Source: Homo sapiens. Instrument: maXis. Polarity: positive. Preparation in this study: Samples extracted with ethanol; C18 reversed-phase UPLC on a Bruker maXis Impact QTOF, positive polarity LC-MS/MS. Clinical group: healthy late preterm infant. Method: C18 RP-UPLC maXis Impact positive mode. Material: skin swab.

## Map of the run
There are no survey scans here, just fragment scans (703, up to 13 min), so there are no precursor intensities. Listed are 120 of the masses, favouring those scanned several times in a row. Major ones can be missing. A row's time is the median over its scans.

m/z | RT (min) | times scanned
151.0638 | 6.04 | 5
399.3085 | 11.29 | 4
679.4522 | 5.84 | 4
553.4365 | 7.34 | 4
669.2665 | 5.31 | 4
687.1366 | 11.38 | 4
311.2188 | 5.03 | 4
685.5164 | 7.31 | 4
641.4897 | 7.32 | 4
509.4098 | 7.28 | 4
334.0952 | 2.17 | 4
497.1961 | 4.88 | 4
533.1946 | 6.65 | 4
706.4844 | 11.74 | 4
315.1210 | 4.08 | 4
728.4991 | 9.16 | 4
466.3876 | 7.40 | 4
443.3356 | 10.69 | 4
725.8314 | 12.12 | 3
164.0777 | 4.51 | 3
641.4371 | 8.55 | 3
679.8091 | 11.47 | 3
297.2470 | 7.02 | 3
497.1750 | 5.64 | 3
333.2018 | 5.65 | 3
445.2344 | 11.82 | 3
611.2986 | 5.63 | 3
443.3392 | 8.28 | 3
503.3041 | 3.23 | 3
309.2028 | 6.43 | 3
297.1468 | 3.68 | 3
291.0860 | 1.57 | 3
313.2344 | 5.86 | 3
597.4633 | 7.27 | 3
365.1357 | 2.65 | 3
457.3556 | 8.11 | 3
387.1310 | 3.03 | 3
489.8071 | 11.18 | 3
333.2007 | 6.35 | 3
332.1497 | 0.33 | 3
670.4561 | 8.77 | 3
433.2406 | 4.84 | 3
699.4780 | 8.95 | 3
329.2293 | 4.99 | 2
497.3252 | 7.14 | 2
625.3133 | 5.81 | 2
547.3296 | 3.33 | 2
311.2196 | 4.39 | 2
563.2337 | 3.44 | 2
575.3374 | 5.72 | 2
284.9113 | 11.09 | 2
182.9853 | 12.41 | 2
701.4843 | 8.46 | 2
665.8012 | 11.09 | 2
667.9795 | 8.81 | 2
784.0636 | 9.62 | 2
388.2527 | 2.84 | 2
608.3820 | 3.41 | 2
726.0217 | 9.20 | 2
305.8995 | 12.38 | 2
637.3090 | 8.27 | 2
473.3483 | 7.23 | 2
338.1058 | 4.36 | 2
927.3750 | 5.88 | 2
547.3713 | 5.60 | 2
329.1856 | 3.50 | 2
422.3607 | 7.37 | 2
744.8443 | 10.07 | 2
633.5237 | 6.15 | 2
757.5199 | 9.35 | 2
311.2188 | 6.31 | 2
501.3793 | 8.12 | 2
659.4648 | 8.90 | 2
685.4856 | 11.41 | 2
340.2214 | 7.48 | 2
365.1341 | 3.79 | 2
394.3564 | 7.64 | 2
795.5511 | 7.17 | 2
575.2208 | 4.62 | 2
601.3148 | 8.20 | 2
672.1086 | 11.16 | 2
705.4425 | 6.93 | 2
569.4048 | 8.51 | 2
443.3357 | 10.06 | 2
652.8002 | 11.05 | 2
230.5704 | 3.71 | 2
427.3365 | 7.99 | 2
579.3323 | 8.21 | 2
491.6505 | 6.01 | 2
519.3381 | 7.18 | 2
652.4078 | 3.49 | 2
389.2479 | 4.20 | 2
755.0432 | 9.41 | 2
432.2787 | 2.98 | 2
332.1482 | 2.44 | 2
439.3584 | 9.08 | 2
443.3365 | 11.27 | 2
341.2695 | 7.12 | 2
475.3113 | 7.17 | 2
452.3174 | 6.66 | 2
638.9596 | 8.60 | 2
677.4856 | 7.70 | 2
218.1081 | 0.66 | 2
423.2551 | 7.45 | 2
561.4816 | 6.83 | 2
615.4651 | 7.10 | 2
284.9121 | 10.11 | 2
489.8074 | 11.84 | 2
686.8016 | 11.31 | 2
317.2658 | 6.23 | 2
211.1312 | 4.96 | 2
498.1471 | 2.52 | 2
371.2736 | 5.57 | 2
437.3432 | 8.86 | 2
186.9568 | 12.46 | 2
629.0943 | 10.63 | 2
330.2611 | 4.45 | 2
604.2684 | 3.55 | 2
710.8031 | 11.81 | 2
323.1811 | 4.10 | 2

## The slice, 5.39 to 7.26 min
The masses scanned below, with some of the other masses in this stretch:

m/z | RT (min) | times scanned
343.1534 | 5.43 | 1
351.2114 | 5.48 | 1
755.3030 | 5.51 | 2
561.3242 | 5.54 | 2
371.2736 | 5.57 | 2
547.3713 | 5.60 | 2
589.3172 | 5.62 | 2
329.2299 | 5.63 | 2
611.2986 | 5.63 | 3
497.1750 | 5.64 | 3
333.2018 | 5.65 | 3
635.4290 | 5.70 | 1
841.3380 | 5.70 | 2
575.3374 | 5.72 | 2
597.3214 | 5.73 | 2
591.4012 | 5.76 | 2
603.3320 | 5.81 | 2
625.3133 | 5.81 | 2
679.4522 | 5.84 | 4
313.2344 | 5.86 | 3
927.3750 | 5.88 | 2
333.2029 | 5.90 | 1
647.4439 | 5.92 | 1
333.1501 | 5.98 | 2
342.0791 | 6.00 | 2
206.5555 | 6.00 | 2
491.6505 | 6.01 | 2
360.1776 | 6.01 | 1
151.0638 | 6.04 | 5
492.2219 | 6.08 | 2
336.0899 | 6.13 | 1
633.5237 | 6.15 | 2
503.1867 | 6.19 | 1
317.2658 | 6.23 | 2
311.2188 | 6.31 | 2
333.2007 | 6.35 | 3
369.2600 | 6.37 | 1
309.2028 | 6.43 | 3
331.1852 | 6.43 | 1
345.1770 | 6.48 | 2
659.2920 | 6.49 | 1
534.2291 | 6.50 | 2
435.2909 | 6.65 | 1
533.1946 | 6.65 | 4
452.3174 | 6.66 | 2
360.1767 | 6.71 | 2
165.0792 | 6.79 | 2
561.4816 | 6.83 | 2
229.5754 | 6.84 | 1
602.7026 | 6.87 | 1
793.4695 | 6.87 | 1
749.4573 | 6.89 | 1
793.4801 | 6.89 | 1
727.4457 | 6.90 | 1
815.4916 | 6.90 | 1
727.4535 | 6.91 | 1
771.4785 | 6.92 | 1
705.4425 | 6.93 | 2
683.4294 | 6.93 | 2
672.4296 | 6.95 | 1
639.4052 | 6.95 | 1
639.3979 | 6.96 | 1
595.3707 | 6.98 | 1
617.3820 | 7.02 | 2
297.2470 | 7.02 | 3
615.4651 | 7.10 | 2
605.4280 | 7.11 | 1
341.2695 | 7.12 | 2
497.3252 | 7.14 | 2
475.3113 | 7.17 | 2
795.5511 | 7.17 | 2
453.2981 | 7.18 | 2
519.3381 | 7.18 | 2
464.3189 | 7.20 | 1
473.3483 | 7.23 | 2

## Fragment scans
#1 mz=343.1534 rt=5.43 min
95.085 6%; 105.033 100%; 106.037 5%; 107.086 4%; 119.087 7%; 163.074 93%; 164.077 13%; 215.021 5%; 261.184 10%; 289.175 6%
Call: [M+H]+ of C20H22O5; best candidate, uncertain: Di(propylene glycol) dibenzoate, CC(COCC(C)OC(=O)c1ccccc1)OC(=O)c1ccccc1. Confidence 0.59. Likely class: Benzene and substituted derivatives.
Peak assignments: 163.074 C10H11O2+ | 119.087 C9H11+ | 107.086 C8H11+ | 105.033 C7H5O+ | 95.085 C7H11+
Possible structures for C20H22O5 [M+H]+ (probability): Di(propylene glycol) dibenzoate, CC(COCC(C)OC(=O)c1ccccc1)OC(=O)c1ccccc1, p=0.59 | 2-(2-benzoyloxypropoxy)propyl benzoate, CC(COC(=O)c1ccccc1)OCC(C)OC(=O)c1ccccc1, p=0.11 | 3-(3-benzoyloxypropoxy)propyl benzoate, O=C(OCCCOCCCOC(=O)c1ccccc1)c1ccccc1, p=0.10 | 2-(1-benzoyloxypropan-2-yloxy)propyl benzoate, CC(COC(=O)c1ccccc1)OC(C)COC(=O)c1ccccc1, p=0.09 | other, p=0.11

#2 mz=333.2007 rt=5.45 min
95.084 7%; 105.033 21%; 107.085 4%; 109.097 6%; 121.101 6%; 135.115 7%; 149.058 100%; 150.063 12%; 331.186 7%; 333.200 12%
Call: Best ion formula, uncertain: C18H30NaO4+. Another ion of the same compound would help confirm this. Confidence 0.88.
Peak assignments: 333.200 C18H30NaO4+ precursor | 121.101 C9H13+

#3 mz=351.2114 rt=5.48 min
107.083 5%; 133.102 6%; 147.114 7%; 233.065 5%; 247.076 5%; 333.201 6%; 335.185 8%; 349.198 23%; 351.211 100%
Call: Best ion formula, uncertain: C18H32NaO5+. A better scan would help confirm this.

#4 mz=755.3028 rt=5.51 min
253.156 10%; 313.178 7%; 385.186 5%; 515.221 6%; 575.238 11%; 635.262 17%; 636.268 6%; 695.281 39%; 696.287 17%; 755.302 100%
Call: Best ion formula, uncertain: C34H52NaO17+. Confidence 0.67.
Peak assignments: 755.302 C34H52NaO17+ precursor | 515.221 C26H36NaO9+ | 253.156 C16H22NaO+

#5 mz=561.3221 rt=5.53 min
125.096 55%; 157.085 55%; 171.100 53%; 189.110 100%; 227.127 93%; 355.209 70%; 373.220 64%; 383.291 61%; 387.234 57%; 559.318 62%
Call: Best ion formula, uncertain: C28H49O11+.
Peak assignments: 387.234 C20H35O7+ | 383.291 C26H39O2+ | 373.220 C19H33O7+ | 355.209 C19H31O6+ | 227.127 C12H19O4+ | 189.110 C9H17O4+ | 157.085 C8H13O3+ | 125.096 C8H13O+

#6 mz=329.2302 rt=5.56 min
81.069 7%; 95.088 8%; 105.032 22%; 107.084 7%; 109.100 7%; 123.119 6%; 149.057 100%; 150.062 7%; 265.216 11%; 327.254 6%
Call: Best ion formula, uncertain: C18H33O5+. Another ion of the same compound would help confirm this. Much of the strong signal is not assigned to this ion.

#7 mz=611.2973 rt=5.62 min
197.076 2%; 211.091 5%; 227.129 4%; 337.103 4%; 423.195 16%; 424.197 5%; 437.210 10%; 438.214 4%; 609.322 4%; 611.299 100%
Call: The ion is C29H48NaO12+.

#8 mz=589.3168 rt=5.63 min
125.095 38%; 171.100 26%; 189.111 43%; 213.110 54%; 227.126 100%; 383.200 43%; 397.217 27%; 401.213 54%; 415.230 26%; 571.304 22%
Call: Best ion formula, uncertain: C29H49O12+.
Peak assignments: 415.230 C21H35O8+ | 227.126 C12H19O4+ | 213.110 C11H17O4+ | 189.111 C9H17O4+ | 171.100 C9H15O3+ | 125.095 C8H13O+

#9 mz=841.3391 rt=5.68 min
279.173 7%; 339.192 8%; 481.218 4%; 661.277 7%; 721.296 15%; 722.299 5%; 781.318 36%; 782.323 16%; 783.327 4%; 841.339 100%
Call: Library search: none. No formula scored well. Mass differences fit C2H4O2 to 781.318, C6H12O6 to 661.277.

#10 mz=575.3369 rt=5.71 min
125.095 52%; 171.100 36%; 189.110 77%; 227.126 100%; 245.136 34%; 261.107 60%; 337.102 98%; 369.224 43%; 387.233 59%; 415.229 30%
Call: Best ion formula, uncertain: C29H51O11+.
Peak assignments: 415.229 C21H35O8+ | 369.224 C20H33O6+ | 245.136 C19H17+ | 227.126 C12H19O4+ | 189.110 C9H17O4+ | 125.095 C8H13O+

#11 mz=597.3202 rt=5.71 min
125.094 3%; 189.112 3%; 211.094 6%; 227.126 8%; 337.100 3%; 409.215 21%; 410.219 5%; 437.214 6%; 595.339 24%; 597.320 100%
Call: Best ion formula, uncertain: C29H50NaO11+. Another ion of the same compound would help confirm this.

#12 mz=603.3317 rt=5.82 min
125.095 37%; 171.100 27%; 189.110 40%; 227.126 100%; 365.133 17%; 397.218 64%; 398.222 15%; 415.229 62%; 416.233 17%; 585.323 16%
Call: Best ion formula, uncertain: C30H51O12+. Another ion of the same compound would help confirm this. Confidence 0.89.
Peak assignments: 585.323 C30H49O11+ | 415.229 C21H35O8+ | 397.218 C21H33O7+ | 227.126 C12H19O4+ | 171.100 C9H15O3+ | 125.095 C8H13O+

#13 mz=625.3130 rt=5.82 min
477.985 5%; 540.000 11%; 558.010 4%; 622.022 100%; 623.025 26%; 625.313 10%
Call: Best ion formula, uncertain: C30H50NaO12+. A better scan would help confirm this. Much of the strong signal is not assigned to this ion.

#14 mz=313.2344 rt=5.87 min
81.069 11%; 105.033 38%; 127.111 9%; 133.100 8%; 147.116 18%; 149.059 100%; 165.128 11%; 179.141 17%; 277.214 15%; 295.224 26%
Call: Best ion formula, uncertain: C18H33O4+. A better scan would help confirm this. Confidence 0.90.
Peak assignments: 295.224 C18H31O3+ | 277.214 C18H29O2+ | 165.128 C11H17O+ | 149.059 C9H9O2+ | 147.116 C11H15+ | 133.100 C10H13+ | 127.111 C8H15O+ | 105.033 C7H5O+ | 81.069 C6H9+

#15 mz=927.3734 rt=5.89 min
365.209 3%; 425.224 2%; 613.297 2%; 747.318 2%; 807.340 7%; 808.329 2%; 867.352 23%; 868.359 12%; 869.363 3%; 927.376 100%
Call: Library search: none. No formula scored well. Mass differences fit C2H4O2 to 867.352, C6H12O6 to 747.318.

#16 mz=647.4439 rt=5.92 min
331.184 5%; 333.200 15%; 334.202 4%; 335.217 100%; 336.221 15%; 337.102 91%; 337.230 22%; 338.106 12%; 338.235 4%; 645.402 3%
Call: The ion is C36H64NaO8+.

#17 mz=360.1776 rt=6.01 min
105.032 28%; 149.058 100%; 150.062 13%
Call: Best ion formula, uncertain: C20H26NO5+. A better scan would help confirm this. Confidence 0.87.
Peak assignments: 149.058 C9H9O2+ | 105.032 C7H5O+

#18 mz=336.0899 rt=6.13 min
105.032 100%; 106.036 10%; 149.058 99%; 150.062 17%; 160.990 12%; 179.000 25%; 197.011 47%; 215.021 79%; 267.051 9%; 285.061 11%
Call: Likely calcium adduct ion: CaC11H22NO8+. Confidence 0.53.

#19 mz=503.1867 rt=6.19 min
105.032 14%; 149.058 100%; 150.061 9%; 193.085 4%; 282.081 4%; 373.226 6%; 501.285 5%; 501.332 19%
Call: Likely formula C26H30O10 ([M+H]+, ion C26H31O10+). A better scan would help confirm this. Confidence 0.88.
Peak assignments: 193.085 C11H13O3+ | 149.058 C9H9O2+ | 105.032 C7H5O+
Possible structures for C26H30O10 [M+H]+ (probability): O=C(CCC(=O)OCCOCCOC(=O)c1ccccc1)OCCOCCOC(=O)c1ccccc1 (in silico), p=0.18 | other, p=0.82

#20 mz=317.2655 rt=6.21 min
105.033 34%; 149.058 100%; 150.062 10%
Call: The ion is C18H37O4+. A better scan would help confirm this.

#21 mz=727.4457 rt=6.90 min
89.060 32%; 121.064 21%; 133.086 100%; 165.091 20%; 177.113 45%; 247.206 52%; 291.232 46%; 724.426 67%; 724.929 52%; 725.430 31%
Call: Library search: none. No formula scored well. Fragments with one fitting formula: 89.060 C4H9O2+. Commonly read as 89.060 (polyethylene glycol unit), though other structures fit.

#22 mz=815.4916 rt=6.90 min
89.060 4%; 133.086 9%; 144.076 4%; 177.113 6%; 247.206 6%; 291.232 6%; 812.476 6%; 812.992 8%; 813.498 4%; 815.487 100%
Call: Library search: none. No formula scored well. Fragments with one fitting formula: 89.060 C4H9O2+. Commonly read as 89.060 (polyethylene glycol unit), though other structures fit.

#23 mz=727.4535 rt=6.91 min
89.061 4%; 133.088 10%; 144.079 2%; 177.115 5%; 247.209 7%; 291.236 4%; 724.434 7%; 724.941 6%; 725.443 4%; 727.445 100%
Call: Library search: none. No formula scored well. Fragments with one fitting formula: 89.061 C4H9O2+. Commonly read as 89.061 (polyethylene glycol unit), though other structures fit.

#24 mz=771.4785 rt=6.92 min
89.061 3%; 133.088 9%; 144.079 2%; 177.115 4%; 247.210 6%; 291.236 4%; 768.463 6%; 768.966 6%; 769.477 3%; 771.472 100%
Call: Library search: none. No formula scored well. Fragments with one fitting formula: 89.061 C4H9O2+. Commonly read as 89.061 (polyethylene glycol unit), though other structures fit.

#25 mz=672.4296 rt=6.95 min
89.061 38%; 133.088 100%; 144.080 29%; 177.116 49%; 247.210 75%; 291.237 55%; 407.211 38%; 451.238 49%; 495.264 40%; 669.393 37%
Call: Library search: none. No formula scored well. Fragments with one fitting formula: 89.061 C4H9O2+. Commonly read as 89.061 (polyethylene glycol unit), though other structures fit.

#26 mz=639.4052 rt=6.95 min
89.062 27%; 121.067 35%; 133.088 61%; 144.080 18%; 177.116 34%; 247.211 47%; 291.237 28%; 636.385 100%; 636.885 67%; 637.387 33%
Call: Best ion formula, uncertain: C33H60NaO10+. A better scan would help confirm this.

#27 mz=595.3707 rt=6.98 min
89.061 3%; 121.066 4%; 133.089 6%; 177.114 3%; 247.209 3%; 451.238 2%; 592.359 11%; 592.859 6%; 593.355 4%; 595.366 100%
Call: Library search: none. No formula scored well. Fragments with one fitting formula: 89.061 C4H9O2+. Commonly read as 89.061 (polyethylene glycol unit), though other structures fit.

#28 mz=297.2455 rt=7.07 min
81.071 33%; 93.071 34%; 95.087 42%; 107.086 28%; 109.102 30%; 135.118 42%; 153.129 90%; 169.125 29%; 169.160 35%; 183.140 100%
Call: The ion is C18H33O3+. Confidence 1.00.
Peak assignments: 183.140 C11H19O2+ | 169.160 C11H21O+ | 169.125 C10H17O2+ | 153.129 C10H17O+ | 135.118 C10H15+ | 109.102 C8H13+ | 107.086 C8H11+ | 95.087 C7H11+ | 93.071 C7H9+ | 81.071 C6H9+

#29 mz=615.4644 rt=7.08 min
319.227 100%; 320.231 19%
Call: The ion is C36H64NaO6+. A better scan would help confirm this. Confidence 0.94.

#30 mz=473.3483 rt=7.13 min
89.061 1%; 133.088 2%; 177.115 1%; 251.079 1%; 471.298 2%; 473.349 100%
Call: Best ion formula, uncertain: C26H49O7+.

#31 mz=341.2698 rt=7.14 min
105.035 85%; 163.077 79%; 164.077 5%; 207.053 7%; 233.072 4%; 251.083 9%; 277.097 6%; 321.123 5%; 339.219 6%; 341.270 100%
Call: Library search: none. Ranked ion formulas (unconfirmed): C20H37O4+, score 0.28.

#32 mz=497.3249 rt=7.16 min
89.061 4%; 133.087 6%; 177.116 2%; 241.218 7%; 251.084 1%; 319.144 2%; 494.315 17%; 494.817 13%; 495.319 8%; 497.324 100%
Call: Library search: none. No formula scored well. Fragments with one fitting formula: 89.061 C4H9O2+. Commonly read as 89.061 (polyethylene glycol unit), though other structures fit.

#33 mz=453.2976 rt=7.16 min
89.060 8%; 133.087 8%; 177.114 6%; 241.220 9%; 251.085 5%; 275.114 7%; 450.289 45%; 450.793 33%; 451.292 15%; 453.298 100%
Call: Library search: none. No formula scored well. Fragments with one fitting formula: 89.060 C4H9O2+. Commonly read as 89.060 (polyethylene glycol unit), though other structures fit.

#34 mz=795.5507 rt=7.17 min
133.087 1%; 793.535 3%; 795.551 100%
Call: Best ion formula, uncertain: C39H80NaO14+. Another ion of the same compound would help confirm this.

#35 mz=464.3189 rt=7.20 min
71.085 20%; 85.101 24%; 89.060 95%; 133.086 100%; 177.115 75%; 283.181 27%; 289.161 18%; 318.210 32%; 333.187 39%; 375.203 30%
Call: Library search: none. No formula scored well. Fragments with one fitting formula: 89.060 C4H9O2+, 85.101 C6H13+, 71.085 C5H11+. Commonly read as 89.060 (polyethylene glycol unit), though other structures fit.

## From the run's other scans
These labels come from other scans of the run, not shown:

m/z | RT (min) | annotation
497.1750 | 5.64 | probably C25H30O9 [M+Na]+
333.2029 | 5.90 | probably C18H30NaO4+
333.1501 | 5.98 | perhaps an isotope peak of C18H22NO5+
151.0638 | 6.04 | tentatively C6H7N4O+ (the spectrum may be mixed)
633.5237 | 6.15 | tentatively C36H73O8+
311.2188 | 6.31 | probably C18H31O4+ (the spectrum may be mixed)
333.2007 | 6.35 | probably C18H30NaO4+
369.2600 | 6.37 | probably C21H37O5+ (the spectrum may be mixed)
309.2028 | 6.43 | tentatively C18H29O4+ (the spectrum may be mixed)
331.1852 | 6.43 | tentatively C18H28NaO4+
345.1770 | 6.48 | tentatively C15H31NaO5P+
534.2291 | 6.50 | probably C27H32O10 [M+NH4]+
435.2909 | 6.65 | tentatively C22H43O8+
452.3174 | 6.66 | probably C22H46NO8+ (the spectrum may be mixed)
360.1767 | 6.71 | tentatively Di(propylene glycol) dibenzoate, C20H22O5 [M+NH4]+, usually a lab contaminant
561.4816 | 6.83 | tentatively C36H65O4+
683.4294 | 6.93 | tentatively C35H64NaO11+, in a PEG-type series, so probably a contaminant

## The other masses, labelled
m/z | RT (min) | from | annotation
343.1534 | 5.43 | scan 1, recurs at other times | tentatively Di(propylene glycol) dibenzoate, C20H22O5 [M+H]+, usually a lab contaminant (perhaps background, or a peak's tail)
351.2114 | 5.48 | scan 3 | tentatively C18H32NaO5+
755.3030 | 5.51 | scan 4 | tentatively C34H52NaO17+
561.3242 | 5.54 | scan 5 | tentatively C28H49O11+
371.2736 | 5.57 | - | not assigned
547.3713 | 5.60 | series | likely an ethoxylated polymer, one of a series with steps of C2H4O
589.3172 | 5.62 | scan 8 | tentatively C29H49O12+
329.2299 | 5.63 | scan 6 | tentatively C18H33O5+ (the spectrum may be mixed)
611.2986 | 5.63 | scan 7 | probably C29H48NaO12+
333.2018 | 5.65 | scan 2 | tentatively C18H30NaO4+
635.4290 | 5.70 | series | likely an ethoxylated polymer, one of a series with steps of C2H4O
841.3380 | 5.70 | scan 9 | not assigned
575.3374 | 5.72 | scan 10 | tentatively C29H51O11+
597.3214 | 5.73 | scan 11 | tentatively C29H50NaO11+
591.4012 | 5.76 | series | likely an ethoxylated polymer, one of a series with steps of C2H4O
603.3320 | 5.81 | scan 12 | tentatively C30H51O12+
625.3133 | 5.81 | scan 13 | tentatively C30H50NaO12+ (the spectrum may be mixed)
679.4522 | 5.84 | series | likely an ethoxylated polymer, one of a series with steps of C2H4O
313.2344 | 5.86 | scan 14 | tentatively C18H33O4+
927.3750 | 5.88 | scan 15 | not assigned
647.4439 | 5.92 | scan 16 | probably C36H64NaO8+
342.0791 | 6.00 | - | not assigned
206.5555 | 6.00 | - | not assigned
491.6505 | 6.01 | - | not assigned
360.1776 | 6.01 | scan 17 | tentatively C20H26NO5+
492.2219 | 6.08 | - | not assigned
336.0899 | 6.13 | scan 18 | probably a calcium adduct ion
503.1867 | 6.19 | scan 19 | probably C26H30O10 [M+H]+
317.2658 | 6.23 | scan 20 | probably C18H37O4+
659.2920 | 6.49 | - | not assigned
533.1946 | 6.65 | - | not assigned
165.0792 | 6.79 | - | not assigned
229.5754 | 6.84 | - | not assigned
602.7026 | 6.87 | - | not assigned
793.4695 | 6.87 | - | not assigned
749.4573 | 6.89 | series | likely an ethoxylated polymer, one of a series with steps of C2H4O
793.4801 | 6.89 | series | likely an ethoxylated polymer, one of a series with steps of C2H4O
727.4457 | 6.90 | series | likely an ethoxylated polymer, one of a series with steps of C2H4O
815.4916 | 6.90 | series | likely an ethoxylated polymer, one of a series with steps of C2H4O
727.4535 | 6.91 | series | likely an ethoxylated polymer, one of a series with steps of C2H4O
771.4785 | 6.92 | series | likely an ethoxylated polymer, one of a series with steps of C2H4O
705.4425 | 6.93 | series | likely an ethoxylated polymer, one of a series with steps of C2H4O
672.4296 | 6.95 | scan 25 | not assigned
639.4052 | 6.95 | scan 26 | tentatively C33H60NaO10+
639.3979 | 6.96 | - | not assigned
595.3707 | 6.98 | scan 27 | not assigned
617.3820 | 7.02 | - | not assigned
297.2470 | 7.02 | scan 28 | C18H33O3+
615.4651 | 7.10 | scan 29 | probably C36H64NaO6+
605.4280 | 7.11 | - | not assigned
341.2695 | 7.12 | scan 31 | not assigned
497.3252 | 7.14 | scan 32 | not assigned
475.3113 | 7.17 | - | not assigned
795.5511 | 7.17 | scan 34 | tentatively C39H80NaO14+
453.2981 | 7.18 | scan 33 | not assigned
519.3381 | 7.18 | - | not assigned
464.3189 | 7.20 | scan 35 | not assigned
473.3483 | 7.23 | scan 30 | tentatively C26H49O7+